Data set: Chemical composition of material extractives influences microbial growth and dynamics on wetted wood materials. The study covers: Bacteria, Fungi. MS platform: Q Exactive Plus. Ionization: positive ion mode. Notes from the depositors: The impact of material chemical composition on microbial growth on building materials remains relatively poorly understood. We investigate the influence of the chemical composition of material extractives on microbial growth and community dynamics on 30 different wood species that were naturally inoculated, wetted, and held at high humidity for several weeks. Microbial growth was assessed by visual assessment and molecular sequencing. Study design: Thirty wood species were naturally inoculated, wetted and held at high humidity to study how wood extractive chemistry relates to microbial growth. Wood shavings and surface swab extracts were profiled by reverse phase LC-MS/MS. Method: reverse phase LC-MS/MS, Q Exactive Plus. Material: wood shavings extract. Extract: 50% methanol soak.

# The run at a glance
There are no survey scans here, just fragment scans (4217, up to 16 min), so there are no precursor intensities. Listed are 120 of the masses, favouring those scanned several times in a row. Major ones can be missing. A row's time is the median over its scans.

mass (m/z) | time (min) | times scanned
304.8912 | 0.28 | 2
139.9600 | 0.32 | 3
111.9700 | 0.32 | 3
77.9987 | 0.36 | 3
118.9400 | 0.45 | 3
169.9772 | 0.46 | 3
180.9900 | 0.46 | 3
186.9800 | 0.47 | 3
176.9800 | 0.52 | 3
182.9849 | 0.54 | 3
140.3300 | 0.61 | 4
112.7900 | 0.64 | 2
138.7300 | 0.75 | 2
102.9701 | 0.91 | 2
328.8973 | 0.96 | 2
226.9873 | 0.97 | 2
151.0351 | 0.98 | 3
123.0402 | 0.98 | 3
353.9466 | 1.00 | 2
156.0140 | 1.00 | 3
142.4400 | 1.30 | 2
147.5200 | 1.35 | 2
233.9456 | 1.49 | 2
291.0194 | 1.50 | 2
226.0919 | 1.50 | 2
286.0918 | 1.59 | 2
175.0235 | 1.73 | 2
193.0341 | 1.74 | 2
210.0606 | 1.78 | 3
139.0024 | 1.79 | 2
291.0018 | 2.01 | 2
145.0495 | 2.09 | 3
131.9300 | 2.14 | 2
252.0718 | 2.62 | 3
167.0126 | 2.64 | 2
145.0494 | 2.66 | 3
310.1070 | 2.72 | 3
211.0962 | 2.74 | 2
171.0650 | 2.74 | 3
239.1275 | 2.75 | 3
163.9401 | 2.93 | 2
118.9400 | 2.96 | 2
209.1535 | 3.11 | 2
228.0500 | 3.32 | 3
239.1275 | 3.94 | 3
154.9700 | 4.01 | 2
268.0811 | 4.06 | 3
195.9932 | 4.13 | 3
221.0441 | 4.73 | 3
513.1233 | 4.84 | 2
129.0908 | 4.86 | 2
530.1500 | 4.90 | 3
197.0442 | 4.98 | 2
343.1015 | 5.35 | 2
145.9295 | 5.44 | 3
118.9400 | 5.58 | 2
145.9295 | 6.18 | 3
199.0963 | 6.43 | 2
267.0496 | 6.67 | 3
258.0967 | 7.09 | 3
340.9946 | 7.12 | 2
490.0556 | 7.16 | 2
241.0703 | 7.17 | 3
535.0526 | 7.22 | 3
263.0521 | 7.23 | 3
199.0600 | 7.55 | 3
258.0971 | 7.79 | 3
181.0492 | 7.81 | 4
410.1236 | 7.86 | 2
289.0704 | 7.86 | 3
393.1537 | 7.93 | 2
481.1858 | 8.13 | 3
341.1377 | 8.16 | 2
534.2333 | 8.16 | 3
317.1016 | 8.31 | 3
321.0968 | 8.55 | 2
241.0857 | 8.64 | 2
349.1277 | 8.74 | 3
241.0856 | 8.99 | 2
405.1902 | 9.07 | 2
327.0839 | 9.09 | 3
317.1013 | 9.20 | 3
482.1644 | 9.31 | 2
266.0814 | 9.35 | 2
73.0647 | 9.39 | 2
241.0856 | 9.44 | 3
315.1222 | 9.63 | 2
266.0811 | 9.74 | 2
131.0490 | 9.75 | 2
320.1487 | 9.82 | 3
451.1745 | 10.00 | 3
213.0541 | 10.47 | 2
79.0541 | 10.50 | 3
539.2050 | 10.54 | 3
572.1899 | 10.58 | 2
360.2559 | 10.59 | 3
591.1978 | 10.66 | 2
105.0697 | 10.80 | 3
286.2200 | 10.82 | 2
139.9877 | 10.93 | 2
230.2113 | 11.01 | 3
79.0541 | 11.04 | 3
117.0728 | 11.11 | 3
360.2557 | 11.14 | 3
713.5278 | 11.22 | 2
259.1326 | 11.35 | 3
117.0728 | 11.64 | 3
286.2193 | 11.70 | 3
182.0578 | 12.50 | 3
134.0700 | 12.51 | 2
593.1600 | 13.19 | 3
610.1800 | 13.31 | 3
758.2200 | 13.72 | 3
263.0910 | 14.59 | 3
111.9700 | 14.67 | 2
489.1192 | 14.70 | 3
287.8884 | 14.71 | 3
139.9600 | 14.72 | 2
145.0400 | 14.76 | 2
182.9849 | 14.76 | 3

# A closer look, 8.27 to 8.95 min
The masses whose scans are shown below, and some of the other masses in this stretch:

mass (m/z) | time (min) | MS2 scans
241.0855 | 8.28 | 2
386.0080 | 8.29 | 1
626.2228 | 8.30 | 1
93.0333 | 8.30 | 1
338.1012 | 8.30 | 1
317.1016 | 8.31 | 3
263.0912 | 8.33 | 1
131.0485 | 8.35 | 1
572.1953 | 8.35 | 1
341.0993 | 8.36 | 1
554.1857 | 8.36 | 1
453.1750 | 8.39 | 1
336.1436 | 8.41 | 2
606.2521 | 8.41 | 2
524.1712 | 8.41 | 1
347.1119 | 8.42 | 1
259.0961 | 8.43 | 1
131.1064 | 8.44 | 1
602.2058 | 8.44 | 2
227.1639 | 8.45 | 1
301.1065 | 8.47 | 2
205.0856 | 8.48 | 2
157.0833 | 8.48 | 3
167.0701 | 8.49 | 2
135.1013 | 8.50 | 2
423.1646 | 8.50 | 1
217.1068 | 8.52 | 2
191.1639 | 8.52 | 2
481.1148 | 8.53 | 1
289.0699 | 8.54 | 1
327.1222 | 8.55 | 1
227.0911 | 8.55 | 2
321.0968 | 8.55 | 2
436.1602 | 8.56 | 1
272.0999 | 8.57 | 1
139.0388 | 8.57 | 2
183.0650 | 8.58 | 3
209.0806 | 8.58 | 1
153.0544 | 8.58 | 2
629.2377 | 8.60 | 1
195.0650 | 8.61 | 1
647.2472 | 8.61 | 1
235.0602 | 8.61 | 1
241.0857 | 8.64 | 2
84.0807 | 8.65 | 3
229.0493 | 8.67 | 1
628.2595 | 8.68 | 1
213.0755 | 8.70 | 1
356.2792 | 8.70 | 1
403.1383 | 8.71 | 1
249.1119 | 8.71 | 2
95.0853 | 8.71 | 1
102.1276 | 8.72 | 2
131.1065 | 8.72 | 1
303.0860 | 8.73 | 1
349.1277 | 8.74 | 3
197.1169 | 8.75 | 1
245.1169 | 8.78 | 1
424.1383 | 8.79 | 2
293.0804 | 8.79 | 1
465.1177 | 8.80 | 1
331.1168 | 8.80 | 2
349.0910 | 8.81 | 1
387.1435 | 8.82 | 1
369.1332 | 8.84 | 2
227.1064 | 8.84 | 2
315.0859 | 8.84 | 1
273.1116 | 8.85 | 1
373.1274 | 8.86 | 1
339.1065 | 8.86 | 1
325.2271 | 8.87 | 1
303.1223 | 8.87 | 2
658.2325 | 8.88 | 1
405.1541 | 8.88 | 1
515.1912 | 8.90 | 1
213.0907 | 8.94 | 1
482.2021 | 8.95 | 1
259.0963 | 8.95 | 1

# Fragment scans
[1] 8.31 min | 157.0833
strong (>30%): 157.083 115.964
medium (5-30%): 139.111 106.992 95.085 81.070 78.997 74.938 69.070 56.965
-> Ion formula probably C6H14NaO3+. This spectrum alone may not be enough to confirm it. Some main peaks are unassigned, so the spectrum may be mixed.

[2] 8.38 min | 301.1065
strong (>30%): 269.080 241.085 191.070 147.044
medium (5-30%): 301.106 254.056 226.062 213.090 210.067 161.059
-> Ion formula C17H17O5+; adduct and structure open. (p = 0.99).
Peak formulas, by exact mass:
  301.106 = precursor
  269.080 = C16H13O4+ loss of CH4O
  241.085 = C15H13O3+ loss of C2H4O2
  213.090 = C14H13O2+ loss of C3H4O3
  191.070 = C11H11O3+ loss of C6H6O2
  161.059 = C10H9O2+ loss of C7H8O3
  147.044 = C9H7O2+ loss of C8H10O3

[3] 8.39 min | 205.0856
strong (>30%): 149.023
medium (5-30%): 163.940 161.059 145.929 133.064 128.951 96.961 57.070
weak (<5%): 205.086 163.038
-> Ion formula probably C12H13O3+. (p = 0.89).
Possible structures for C12H14O4 [M+H-H2O]+ (probability):
  Diethyl phthalate, CCOC(=O)c1ccccc1C(=O)OCC, p=0.18
  Monobutyl phthalate, CCCCOC(=O)c1ccccc1C(=O)O, p=0.12
  not listed, p=0.70
Peak formulas, by exact mass:
  205.086 = precursor
  163.038 = C9H7O3+ loss of C3H6
  161.059 = C10H9O2+ loss of C2H4O
  149.023 = C8H5O3+ loss of C4H8
  133.064 = C9H9O+ loss of C3H4O2
  57.070 = C4H9+ loss of C8H4O3

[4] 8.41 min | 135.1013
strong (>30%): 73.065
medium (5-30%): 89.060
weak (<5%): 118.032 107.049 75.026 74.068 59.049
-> Likely 2-(2-Ethoxyethoxy)ethanol, CCOCCOCCO (C6H14O3, [M+H]+). (p = 0.80).
Possible structures for C6H14O3 [M+H]+ (probability):
  2-(2-Ethoxyethoxy)ethanol, CCOCCOCCO, p=0.80
  not listed, p=0.20
Peak formulas, by exact mass:
  89.060 = C4H9O2+ loss of C2H6O
  73.065 = C4H9O+ (piece *CCOCC)

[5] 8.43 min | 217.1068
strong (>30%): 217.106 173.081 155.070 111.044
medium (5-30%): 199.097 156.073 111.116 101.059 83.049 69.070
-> Tentatively Lactone G (AA-DEG), O=C1CCCCC(=O)OCCOCCO1 (C10H16O5, [M+H]+). (p = 0.66).
Possible structures (probability):
  Lactone G (AA-DEG), O=C1CCCCC(=O)OCCOCCO1 as [M+H]+, p=0.66
  bis(2-hydroxyethyl) hexanedioate, O=C(CCCCC(=O)OCCO)OCCO as [M+H-H2O]+, p=0.07
  6-[2-(2-hydroxyethoxy)ethoxy]-6-oxohexanoic acid, O=C(O)CCCCC(=O)OCCOCCO as [M+H-H2O]+, p=0.06
  not listed, p=0.21
Peak formulas, by exact mass:
  217.106 = precursor
  199.097 = C10H15O4+ loss of H2O
  173.081 = C8H13O4+ loss of C2H4O
  155.070 = C8H11O3+ loss of C2H6O2
  111.116 = C8H15+ loss of C2H2O5
  111.044 = C6H7O2+ loss of C4H10O3
  101.059 = C5H9O2+ loss of C5H8O3
  83.049 = C5H7O+ loss of C5H10O4
  69.070 = C5H9+ loss of C5H8O5

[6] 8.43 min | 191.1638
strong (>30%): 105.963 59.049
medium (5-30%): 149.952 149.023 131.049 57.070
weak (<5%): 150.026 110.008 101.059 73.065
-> Ion C10H23O3+, likely [M+H]+ of C10H22O3; structure open. (p = 0.92). Class: Organooxygen compounds.
Possible structures for C10H22O3 [M+H]+ (probability):
  1-(1-butoxypropan-2-yloxy)propan-2-ol, CCCCOCC(C)OCC(C)O, p=0.20
  2-(2-butoxypropoxy)propan-1-ol, CCCCOC(C)COC(C)CO, p=0.04
  not listed, p=0.76
Peak formulas, by exact mass:
  101.059 = C5H9O2+
  73.065 = C4H9O+ loss of C6H14O2
  59.049 = C3H7O+ loss of C7H16O2
  57.070 = C4H9+ loss of C6H14O3

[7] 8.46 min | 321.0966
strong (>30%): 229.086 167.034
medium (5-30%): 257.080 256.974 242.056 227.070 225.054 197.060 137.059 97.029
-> Ion formula probably C16H17O7+. (p = 0.59).
Peak formulas, by exact mass:
  257.080 = C15H13O4+ loss of CH2O2 + H2O
  229.086 = C14H13O3+ loss of C2H4O4
  227.070 = C14H11O3+ loss of C2H6O4
  225.054 = C14H9O3+
  197.060 = C13H9O2+ loss of C3H8O5
  167.034 = C8H7O4+ loss of C8H10O3
  137.059 = C8H9O2+ loss of C8H8O5
  97.029 = C5H5O2+

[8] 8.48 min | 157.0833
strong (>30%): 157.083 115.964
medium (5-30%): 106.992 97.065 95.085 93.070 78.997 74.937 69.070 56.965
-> Ion formula probably C6H14NaO3+. This spectrum alone may not be enough to confirm it. Some main peaks are unassigned, so the spectrum may be mixed.

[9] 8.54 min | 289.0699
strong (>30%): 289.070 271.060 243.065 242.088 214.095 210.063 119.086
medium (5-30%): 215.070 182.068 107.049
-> Ion formula probably C15H13O6+. (p = 0.81).
Peak formulas, by exact mass:
  289.070 = precursor
  271.060 = C15H11O5+ loss of H2O
  243.065 = C14H11O4+ loss of CH2O2
  215.070 = C13H11O3+ loss of C2H2O3
  107.049 = C7H7O+ loss of C8H6O5

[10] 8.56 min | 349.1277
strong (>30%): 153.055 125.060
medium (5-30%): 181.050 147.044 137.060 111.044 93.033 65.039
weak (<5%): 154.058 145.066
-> Ion C18H21O7+, likely [M+H]+ of C18H20O7; structure open. (p = 0.86).
Possible structures for C18H20O7 [M+H]+ (probability):
  COc1cc(C(O)C(CO)Oc2ccc(C=O)cc2OC)ccc1O, p=0.17
  COc1cc(C2Oc3cc(CO)cc(OC)c3OC2CO)ccc1O, p=0.05
  not listed, p=0.78
Peak formulas, by exact mass:
  181.050 = C9H9O4+ loss of C9H12O3
  153.055 = C8H9O3+ loss of C10H12O4
  147.044 = C9H7O2+
  137.060 = C8H9O2+
  125.060 = C7H9O2+
  111.044 = C6H7O2+
  93.033 = C6H5O+
  65.039 = C5H5+

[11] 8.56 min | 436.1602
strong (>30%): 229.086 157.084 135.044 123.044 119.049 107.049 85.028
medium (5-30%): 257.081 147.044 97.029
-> Ion C21H26NO9+, likely [M+NH4]+ of C21H22O9; structure open. (p = 0.74).
Possible structures for C21H22O9 [M+NH4]+ (probability):
  OCC1OC2OC3C(c4ccc(O)cc4)Oc4cc(O)ccc4C3OC2C(O)C1O (in silico), p=0.08
  dihydrodaidzin, O=C1c2ccc(OC3OC(CO)C(O)C(O)C3O)cc2OCC1c1ccc(O)cc1, p=0.08
  not listed, p=0.84
Peak formulas, by exact mass:
  257.081 = C15H13O4+ loss of C6H13NO5
  229.086 = C14H13O3+
  147.044 = C9H7O2+
  135.044 = C8H7O2+
  123.044 = C7H7O2+
  119.049 = C8H7O+
  107.049 = C7H7O+
  97.029 = C5H5O2+
  85.028 = C4H5O2+

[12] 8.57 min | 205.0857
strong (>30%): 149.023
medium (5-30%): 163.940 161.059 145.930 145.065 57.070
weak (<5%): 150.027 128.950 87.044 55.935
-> Tentatively Monobutyl phthalate, CCCCOC(=O)c1ccccc1C(=O)O or a related isomer (C12H14O4, [M+H-H2O]+). (p = 0.66).
Possible structures for C12H14O4 [M+H-H2O]+ (probability):
  Monobutyl phthalate, CCCCOC(=O)c1ccccc1C(=O)O, p=0.26
  not listed, p=0.74
Peak formulas, by exact mass:
  161.059 = C10H9O2+ loss of C2H4O
  149.023 = C8H5O3+ loss of C4H8
  145.065 = C10H9O+ loss of C2H4O2
  87.044 = C4H7O2+ loss of C8H6O
  57.070 = C4H9+ loss of C8H4O3

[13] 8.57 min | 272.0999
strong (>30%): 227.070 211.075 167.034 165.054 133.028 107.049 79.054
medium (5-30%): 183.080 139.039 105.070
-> Probably not a sample metabolite as such: calcium adduct ion, CaC14H18NO2+. (p = 0.51)

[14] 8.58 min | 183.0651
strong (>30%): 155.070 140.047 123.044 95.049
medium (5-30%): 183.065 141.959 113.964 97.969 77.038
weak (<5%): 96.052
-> Likely Syringaldehyde, COc1cc(C=O)cc(OC)c1O (C9H10O4, [M+H]+). (p = 0.79).
Possible structures for C9H10O4 [M+H]+ (probability):
  Syringaldehyde, COc1cc(C=O)cc(OC)c1O, p=0.79
  not listed, p=0.21
Peak formulas, by exact mass:
  183.065 = precursor
  155.070 = C8H11O3+ loss of CO
  123.044 = C7H7O2+ loss of C2H4O2
  95.049 = C6H7O+ loss of C3H4O3
  77.038 = C6H5+ phenyl

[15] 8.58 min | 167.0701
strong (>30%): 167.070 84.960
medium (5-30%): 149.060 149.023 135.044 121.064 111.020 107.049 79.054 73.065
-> Ion C9H11O3+, likely [M+H]+ of C9H10O3; structure open.

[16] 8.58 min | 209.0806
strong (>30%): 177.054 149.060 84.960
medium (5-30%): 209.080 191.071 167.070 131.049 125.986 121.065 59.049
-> Ion formula C11H13O4+; adduct and structure open. (p = 1.00).
Possible structures for C11H12O4 [M+H]+ (probability):
  Sinapaldehyde, COc1cc(C=CC=O)cc(OC)c1O, p=0.19
  Methyl ferulate, COC(=O)C=Cc1ccc(O)c(OC)c1, p=0.06
  not listed, p=0.75
Peak formulas, by exact mass:
  209.080 = precursor
  191.071 = C11H11O3+ loss of H2O
  177.054 = C10H9O3+ loss of CH4O
  167.070 = C9H11O3+ loss of C2H2O
  149.060 = C9H9O2+ loss of C2H4O2
  131.049 = C9H7O+ loss of C2H6O3
  121.065 = C8H9O+ loss of C3H4O3
  59.049 = C3H7O+ loss of C8H6O3

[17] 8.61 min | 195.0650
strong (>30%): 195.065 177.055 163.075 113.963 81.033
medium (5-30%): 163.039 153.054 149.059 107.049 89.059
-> Ion C10H11O4+, likely [M+H]+ of C10H10O4; structure open. (p = 0.77).
Peak formulas, by exact mass:
  195.065 = precursor
  177.055 = C10H9O3+ loss of H2O
  163.039 = C9H7O3+ loss of CH4O
  153.054 = C8H9O3+ loss of C2H2O
  149.059 = C9H9O2+ loss of CH2O2
  107.049 = C7H7O+ loss of C3H4O3
  81.033 = C5H5O+ loss of C5H6O3

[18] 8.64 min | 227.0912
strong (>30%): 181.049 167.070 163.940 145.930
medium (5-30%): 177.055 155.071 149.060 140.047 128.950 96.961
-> Ion C11H15O5+, likely [M+H]+ of C11H14O5; structure open. (p = 0.90).
Peak formulas, by exact mass:
  181.049 = C9H9O4+ loss of C2H6O
  177.055 = C10H9O3+
  167.070 = C9H11O3+ loss of C2H4O2
  155.071 = C8H11O3+ loss of C3H4O2
  149.060 = C9H9O2+ loss of C2H6O3

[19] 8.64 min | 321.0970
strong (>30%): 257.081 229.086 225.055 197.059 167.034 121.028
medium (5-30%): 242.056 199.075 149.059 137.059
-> Ion C16H17O7+, likely [M+H]+ of C16H16O7; structure open. (p = 0.81).
Peak formulas, by exact mass:
  257.081 = C15H13O4+ loss of CH2O2 + H2O
  229.086 = C14H13O3+ loss of C2H4O4
  225.055 = C14H9O3+
  199.075 = C13H11O2+ loss of C3H6O5
  197.059 = C13H9O2+ loss of C3H8O5
  167.034 = C8H7O4+ loss of C8H10O3
  149.059 = C9H9O2+ loss of C7H8O5
  137.059 = C8H9O2+ loss of C8H8O5
  121.028 = C7H5O2+

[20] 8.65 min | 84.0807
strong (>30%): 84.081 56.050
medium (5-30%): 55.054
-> Ion formula C5H10N+; adduct and structure open. (p = 1.00).
Peak formulas, by exact mass:
  84.081 = precursor
  56.050 = C3H6N+ loss of C2H4
  55.054 = C4H7+ loss of CH3N

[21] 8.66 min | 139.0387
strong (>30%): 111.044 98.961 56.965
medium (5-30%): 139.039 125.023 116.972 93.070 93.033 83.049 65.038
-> Ion formula C7H7O3+; adduct and structure open.

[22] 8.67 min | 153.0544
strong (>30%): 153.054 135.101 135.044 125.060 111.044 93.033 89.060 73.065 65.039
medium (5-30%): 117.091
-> Tentatively Vanillin, COc1cc(C=O)ccc1O or a related isomer (C8H8O3, [M+H]+). (p = 0.53).
Possible structures for C8H8O3 [M+H]+ (probability):
  Vanillin, COc1cc(C=O)ccc1O, p=0.11
  5-methoxy-6-oxocyclohexa-1,3-diene-1-carbaldehyde, COC1C=CC=C(C=O)C1=O, p=0.07
  not listed, p=0.82
Peak formulas, by exact mass:
  153.054 = precursor
  135.044 = C8H7O2+ loss of H2O
  125.060 = C7H9O2+ loss of CO
  111.044 = C6H7O2+ loss of C2H2O
  93.033 = C6H5O+ loss of C2H4O2
  65.039 = C5H5+ loss of C3H4O3

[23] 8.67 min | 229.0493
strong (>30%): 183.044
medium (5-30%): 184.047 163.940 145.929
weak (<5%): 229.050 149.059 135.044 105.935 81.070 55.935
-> Ion formula probably C13H9O4+. (p = 0.66).
Peak formulas, by exact mass:
  229.050 = precursor
  183.044 = C12H7O2+ loss of CH2O2

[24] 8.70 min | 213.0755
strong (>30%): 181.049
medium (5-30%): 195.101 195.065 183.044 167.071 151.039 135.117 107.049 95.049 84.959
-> Ion formula C10H13O5+; adduct and structure open. (p = 0.99).
Peak formulas, by exact mass:
  195.065 = C10H11O4+ loss of H2O
  181.049 = C9H9O4+ loss of CH4O
  167.071 = C9H11O3+ loss of CH2O2
  151.039 = C8H7O3+ loss of C2H6O2
  107.049 = C7H7O+ loss of C3H6O4
  95.049 = C6H7O+ loss of C4H6O4

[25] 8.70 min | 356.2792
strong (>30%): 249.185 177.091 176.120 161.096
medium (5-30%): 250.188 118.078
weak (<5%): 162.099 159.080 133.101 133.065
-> Tentatively 1,4-bis(2-tert-butylperoxypropan-2-yl)benzene, CC(C)(C)OOC(C)(C)c1ccc(C(C)(C)OOC(C)(C)C)cc1 (C20H34O4, [M+NH4]+). (p = 0.57).
Possible structures for C20H34O4 [M+NH4]+ (probability):
  1,4-bis(2-tert-butylperoxypropan-2-yl)benzene, CC(C)(C)OOC(C)(C)c1ccc(C(C)(C)OOC(C)(C)C)cc1, p=0.57
  not listed, p=0.43
Peak formulas, by exact mass:
  177.091 = C11H13O2+
  161.096 = C11H13O+
  159.080 = C11H11O+

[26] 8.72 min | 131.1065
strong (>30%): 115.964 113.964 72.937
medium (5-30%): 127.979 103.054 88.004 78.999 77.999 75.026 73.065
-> Ion C7H15O2+, likely [M+H]+ of C7H14O2; structure open. Some main peaks are unassigned, so the spectrum may be mixed.

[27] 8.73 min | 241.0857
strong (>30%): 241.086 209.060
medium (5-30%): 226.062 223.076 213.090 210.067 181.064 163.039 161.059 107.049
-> Ion C15H13O3+, likely [M+H]+ of C15H12O3; structure open. (p = 0.92).
Peak formulas, by exact mass:
  241.086 = precursor
  223.076 = C15H11O2+ loss of H2O
  213.090 = C14H13O2+ loss of CO
  209.060 = C14H9O2+ loss of CH4O
  181.064 = C13H9O+ loss of C2H4O2
  163.039 = C9H7O3+ loss of C6H6
  161.059 = C10H9O2+ loss of C5H4O
  107.049 = C7H7O+ loss of C8H6O2

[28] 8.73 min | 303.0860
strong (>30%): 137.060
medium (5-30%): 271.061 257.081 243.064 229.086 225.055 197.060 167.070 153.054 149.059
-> Ion C16H15O6+, likely [M+H]+ of C16H14O6; structure open. (p = 0.83).
Possible structures for C16H14O6 [M+H]+ (probability):
  2,3',6-Trihydroxy-4'-methoxybenzylcoumaranone, COc1ccc(CC2(O)Oc3cc(O)ccc3C2=O)cc1O, p=0.15
  not listed, p=0.85
Peak formulas, by exact mass:
  271.061 = C15H11O5+ loss of CH4O
  257.081 = C15H13O4+ loss of CH2O2
  243.064 = C14H11O4+ loss of C2H4O2
  229.086 = C14H13O3+ loss of C2H2O3
  225.055 = C14H9O3+ loss of C2H6O3
  197.060 = C13H9O2+ loss of C3H6O4
  167.070 = C9H11O3+ loss of C7H4O3
  153.054 = C8H9O3+ loss of C8H6O3
  149.059 = C9H9O2+ loss of C7H6O4
  137.060 = C8H9O2+ loss of C8H6O4

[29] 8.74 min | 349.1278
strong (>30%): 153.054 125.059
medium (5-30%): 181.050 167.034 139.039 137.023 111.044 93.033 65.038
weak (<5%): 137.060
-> Ion C18H21O7+, likely [M+H]+ of C18H20O7; structure open. (p = 0.83).
Possible structures for C18H20O7 [M+H]+ (probability):
  COc1cc(C(O)C(CO)Oc2ccc(C=O)cc2OC)ccc1O, p=0.16
  COc1cc(C2Oc3cc(CO)cc(OC)c3OC2CO)ccc1O, p=0.05
  not listed, p=0.79
Peak formulas, by exact mass:
  181.050 = C9H9O4+ loss of C9H12O3
  167.034 = C8H7O4+ loss of C10H14O3
  153.054 = C8H9O3+ loss of C10H12O4
  139.039 = C7H7O3+
  137.060 = C8H9O2+
  137.023 = C7H5O3+
  125.059 = C7H9O2+
  111.044 = C6H7O2+
  93.033 = C6H5O+
  65.038 = C5H5+

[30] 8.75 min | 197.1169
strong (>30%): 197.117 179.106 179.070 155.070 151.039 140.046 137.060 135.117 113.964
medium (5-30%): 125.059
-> Ion formula probably C11H17O3+. (p = 0.83).
Peak formulas, by exact mass:
  197.117 = precursor
  179.106 = C11H15O2+ loss of H2O
  155.070 = C8H11O3+ loss of C3H6
  137.060 = C8H9O2+ loss of C3H8O
  135.117 = C10H15+ loss of CH2O3
  125.059 = C7H9O2+ loss of C4H8O

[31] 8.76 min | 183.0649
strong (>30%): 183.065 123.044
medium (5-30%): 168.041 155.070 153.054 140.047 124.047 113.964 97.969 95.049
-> Ion C9H11O4+, likely [M+H]+ of C9H10O4; structure open. (p = 0.94).
Possible structures for C9H10O4 [M+H]+ (probability):
  Syringaldehyde, COc1cc(C=O)cc(OC)c1O, p=0.17
  5-hydroxy-2,4-dimethoxybenzaldehyde, COc1cc(OC)c(C=O)cc1O, p=0.03
  4-hydroxy-2,5-dimethoxybenzaldehyde, COc1cc(C=O)c(OC)cc1O, p=0.03
  not listed, p=0.77
Peak formulas, by exact mass:
  183.065 = precursor
  155.070 = C8H11O3+ loss of CO
  153.054 = C8H9O3+ loss of CH2O
  123.044 = C7H7O2+ loss of C2H4O2
  95.049 = C6H7O+ loss of C3H4O3

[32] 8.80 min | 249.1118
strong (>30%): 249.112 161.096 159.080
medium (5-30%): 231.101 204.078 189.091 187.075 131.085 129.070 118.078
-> Ion formula C14H17O4+; adduct and structure open. (p = 1.00).
Peak formulas, by exact mass:
  249.112 = precursor
  231.101 = C14H15O3+ loss of H2O
  189.091 = C12H13O2+ loss of C2H4O2
  187.075 = C12H11O2+ loss of C2H6O2
  161.096 = C11H13O+ loss of C3H4O3
  159.080 = C11H11O+ loss of C3H6O3
  131.085 = C10H11+ loss of C4H6O4
  129.070 = C10H9+ loss of C4H8O4

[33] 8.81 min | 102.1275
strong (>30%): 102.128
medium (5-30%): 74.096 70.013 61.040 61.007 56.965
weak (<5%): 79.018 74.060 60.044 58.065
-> Ion formula C6H16N+; adduct and structure open.

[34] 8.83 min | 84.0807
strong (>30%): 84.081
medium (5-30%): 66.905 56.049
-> Ion C5H10N+, likely [M+H]+ of C5H9N; structure open. This scan alone may not settle the call. (p = 0.86).
Possible structures for C5H9N [M+H]+ (probability):
  Pentanenitrile, CCCCC#N, p=0.37
  2-Methylbutyronitrile, CCC(C)C#N, p=0.12
  2-ethyl-3-methyl-2H-azirine, CCC1N=C1C, p=0.09
  not listed, p=0.42
Peak formulas, by exact mass:
  84.081 = precursor
  56.049 = C3H6N+ loss of C2H4

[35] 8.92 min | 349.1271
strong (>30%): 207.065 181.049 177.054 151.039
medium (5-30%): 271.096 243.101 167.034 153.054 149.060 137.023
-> Ion C18H21O7+, likely [M+H]+ of C18H20O7; structure open. (p = 0.94).
Peak formulas, by exact mass:
  271.096 = C16H15O4+ loss of C2H6O3
  243.101 = C15H15O3+ loss of C3H6O4
  207.065 = C11H11O4+ loss of C7H10O3
  181.049 = C9H9O4+ loss of C9H12O3
  177.054 = C10H9O3+ loss of C8H12O4
  167.034 = C8H7O4+ loss of C10H14O3
  153.054 = C8H9O3+ loss of C10H12O4
  151.039 = C8H7O3+ loss of C10H14O4
  149.060 = C9H9O2+
  137.023 = C7H5O3+

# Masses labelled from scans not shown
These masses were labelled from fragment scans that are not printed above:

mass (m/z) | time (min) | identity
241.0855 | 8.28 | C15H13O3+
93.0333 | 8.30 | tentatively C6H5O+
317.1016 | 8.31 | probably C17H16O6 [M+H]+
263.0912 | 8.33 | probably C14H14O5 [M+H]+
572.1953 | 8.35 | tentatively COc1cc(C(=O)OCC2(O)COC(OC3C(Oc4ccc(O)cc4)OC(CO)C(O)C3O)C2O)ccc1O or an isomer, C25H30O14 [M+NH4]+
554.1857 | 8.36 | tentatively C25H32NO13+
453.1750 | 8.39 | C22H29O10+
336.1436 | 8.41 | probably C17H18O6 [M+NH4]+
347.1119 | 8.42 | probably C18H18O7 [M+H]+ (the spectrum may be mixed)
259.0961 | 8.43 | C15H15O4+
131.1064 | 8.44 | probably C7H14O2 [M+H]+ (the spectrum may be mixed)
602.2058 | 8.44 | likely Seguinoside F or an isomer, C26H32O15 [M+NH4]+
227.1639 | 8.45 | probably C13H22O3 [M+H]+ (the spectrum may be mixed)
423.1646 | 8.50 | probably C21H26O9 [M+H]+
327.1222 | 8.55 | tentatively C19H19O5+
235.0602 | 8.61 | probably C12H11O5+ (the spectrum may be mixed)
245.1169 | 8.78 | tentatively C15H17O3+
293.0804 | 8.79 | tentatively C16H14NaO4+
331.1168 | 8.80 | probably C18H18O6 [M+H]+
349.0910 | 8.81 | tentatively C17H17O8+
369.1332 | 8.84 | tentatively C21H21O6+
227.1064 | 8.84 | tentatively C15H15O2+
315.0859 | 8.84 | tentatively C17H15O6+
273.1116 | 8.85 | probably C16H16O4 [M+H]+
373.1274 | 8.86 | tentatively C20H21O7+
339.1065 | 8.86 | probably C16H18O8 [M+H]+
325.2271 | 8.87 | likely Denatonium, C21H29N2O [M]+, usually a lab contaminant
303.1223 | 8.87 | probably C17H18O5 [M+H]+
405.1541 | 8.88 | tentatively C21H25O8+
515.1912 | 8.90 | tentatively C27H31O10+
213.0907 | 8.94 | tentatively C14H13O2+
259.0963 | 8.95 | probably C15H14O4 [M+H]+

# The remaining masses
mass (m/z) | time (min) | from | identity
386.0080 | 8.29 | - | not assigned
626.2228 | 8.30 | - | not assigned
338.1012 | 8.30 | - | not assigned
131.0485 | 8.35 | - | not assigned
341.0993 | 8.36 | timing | probably [M+Na]+ of the molecule that gives 336.1436 (C17H18O6)
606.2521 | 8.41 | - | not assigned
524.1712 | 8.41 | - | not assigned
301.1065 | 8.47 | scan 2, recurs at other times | C17H17O5+ (perhaps background, or a peak's tail)
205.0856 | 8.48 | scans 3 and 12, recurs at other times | tentatively Monobutyl phthalate or an isomer, C12H14O4 [M+H-H2O]+, usually a lab contaminant (perhaps background, or a peak's tail)
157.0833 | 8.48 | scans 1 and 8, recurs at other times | tentatively C6H14NaO3+ (the spectrum may be mixed) (perhaps background, or a peak's tail)
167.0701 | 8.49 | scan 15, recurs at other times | probably C9H10O3 [M+H]+ (perhaps background, or a peak's tail)
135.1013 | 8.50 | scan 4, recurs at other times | likely 2-(2-Ethoxyethoxy)ethanol, C6H14O3 [M+H]+, usually a lab contaminant (perhaps background, or a peak's tail)
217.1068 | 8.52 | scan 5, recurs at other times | tentatively Lactone G (AA-DEG), C10H16O5 [M+H]+, usually a lab contaminant (perhaps background, or a peak's tail)
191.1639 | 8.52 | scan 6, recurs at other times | probably C10H22O3 [M+H]+ (perhaps background, or a peak's tail)
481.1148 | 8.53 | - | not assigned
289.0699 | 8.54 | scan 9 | tentatively C15H13O6+
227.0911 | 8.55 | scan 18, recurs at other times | probably C11H14O5 [M+H]+ (perhaps background, or a peak's tail)
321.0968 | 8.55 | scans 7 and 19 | probably C16H16O7 [M+H]+
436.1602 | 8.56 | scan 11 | probably C21H22O9 [M+NH4]+
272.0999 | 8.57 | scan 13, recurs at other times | probably a calcium adduct ion (perhaps background, or a peak's tail)
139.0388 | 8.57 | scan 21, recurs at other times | probably C7H7O3+ (perhaps background, or a peak's tail)
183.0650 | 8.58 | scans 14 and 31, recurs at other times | likely Syringaldehyde, C9H10O4 [M+H]+ (perhaps background, or a peak's tail)
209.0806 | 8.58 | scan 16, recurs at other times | C11H13O4+ (perhaps background, or a peak's tail)
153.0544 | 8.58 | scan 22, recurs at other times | tentatively Vanillin or an isomer, C8H8O3 [M+H]+ (perhaps background, or a peak's tail)
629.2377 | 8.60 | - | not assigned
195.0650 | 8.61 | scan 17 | probably C10H10O4 [M+H]+
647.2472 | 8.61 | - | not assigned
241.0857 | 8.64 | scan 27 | probably C15H12O3 [M+H]+
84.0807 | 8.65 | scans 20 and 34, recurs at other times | probably C5H9N [M+H]+ (perhaps background, or a peak's tail)
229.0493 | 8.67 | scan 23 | tentatively C13H9O4+
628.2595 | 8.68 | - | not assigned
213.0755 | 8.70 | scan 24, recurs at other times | C10H13O5+ (perhaps background, or a peak's tail)
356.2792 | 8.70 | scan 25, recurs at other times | tentatively 1,4-bis(2-tert-butylperoxypropan-2-yl)benzene, C20H34O4 [M+NH4]+, usually a lab contaminant (perhaps background, or a peak's tail)
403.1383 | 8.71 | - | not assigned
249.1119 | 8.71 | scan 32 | C14H17O4+
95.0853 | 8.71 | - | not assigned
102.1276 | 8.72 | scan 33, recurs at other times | probably C6H16N+ (perhaps background, or a peak's tail)
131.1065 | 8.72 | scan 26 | probably C7H14O2 [M+H]+ (the spectrum may be mixed)
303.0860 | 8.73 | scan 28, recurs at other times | probably C16H14O6 [M+H]+ (perhaps background, or a peak's tail)
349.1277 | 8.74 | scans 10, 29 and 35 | probably C18H20O7 [M+H]+
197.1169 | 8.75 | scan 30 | tentatively C11H17O3+
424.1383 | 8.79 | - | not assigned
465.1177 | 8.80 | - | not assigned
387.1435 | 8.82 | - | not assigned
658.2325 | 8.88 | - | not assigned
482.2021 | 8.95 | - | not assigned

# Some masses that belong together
- At 8.41 min, 2 masses probably come from one molecule, C17H18O6: 336.1436 [M+NH4]+ and 341.0993 [M+Na]+.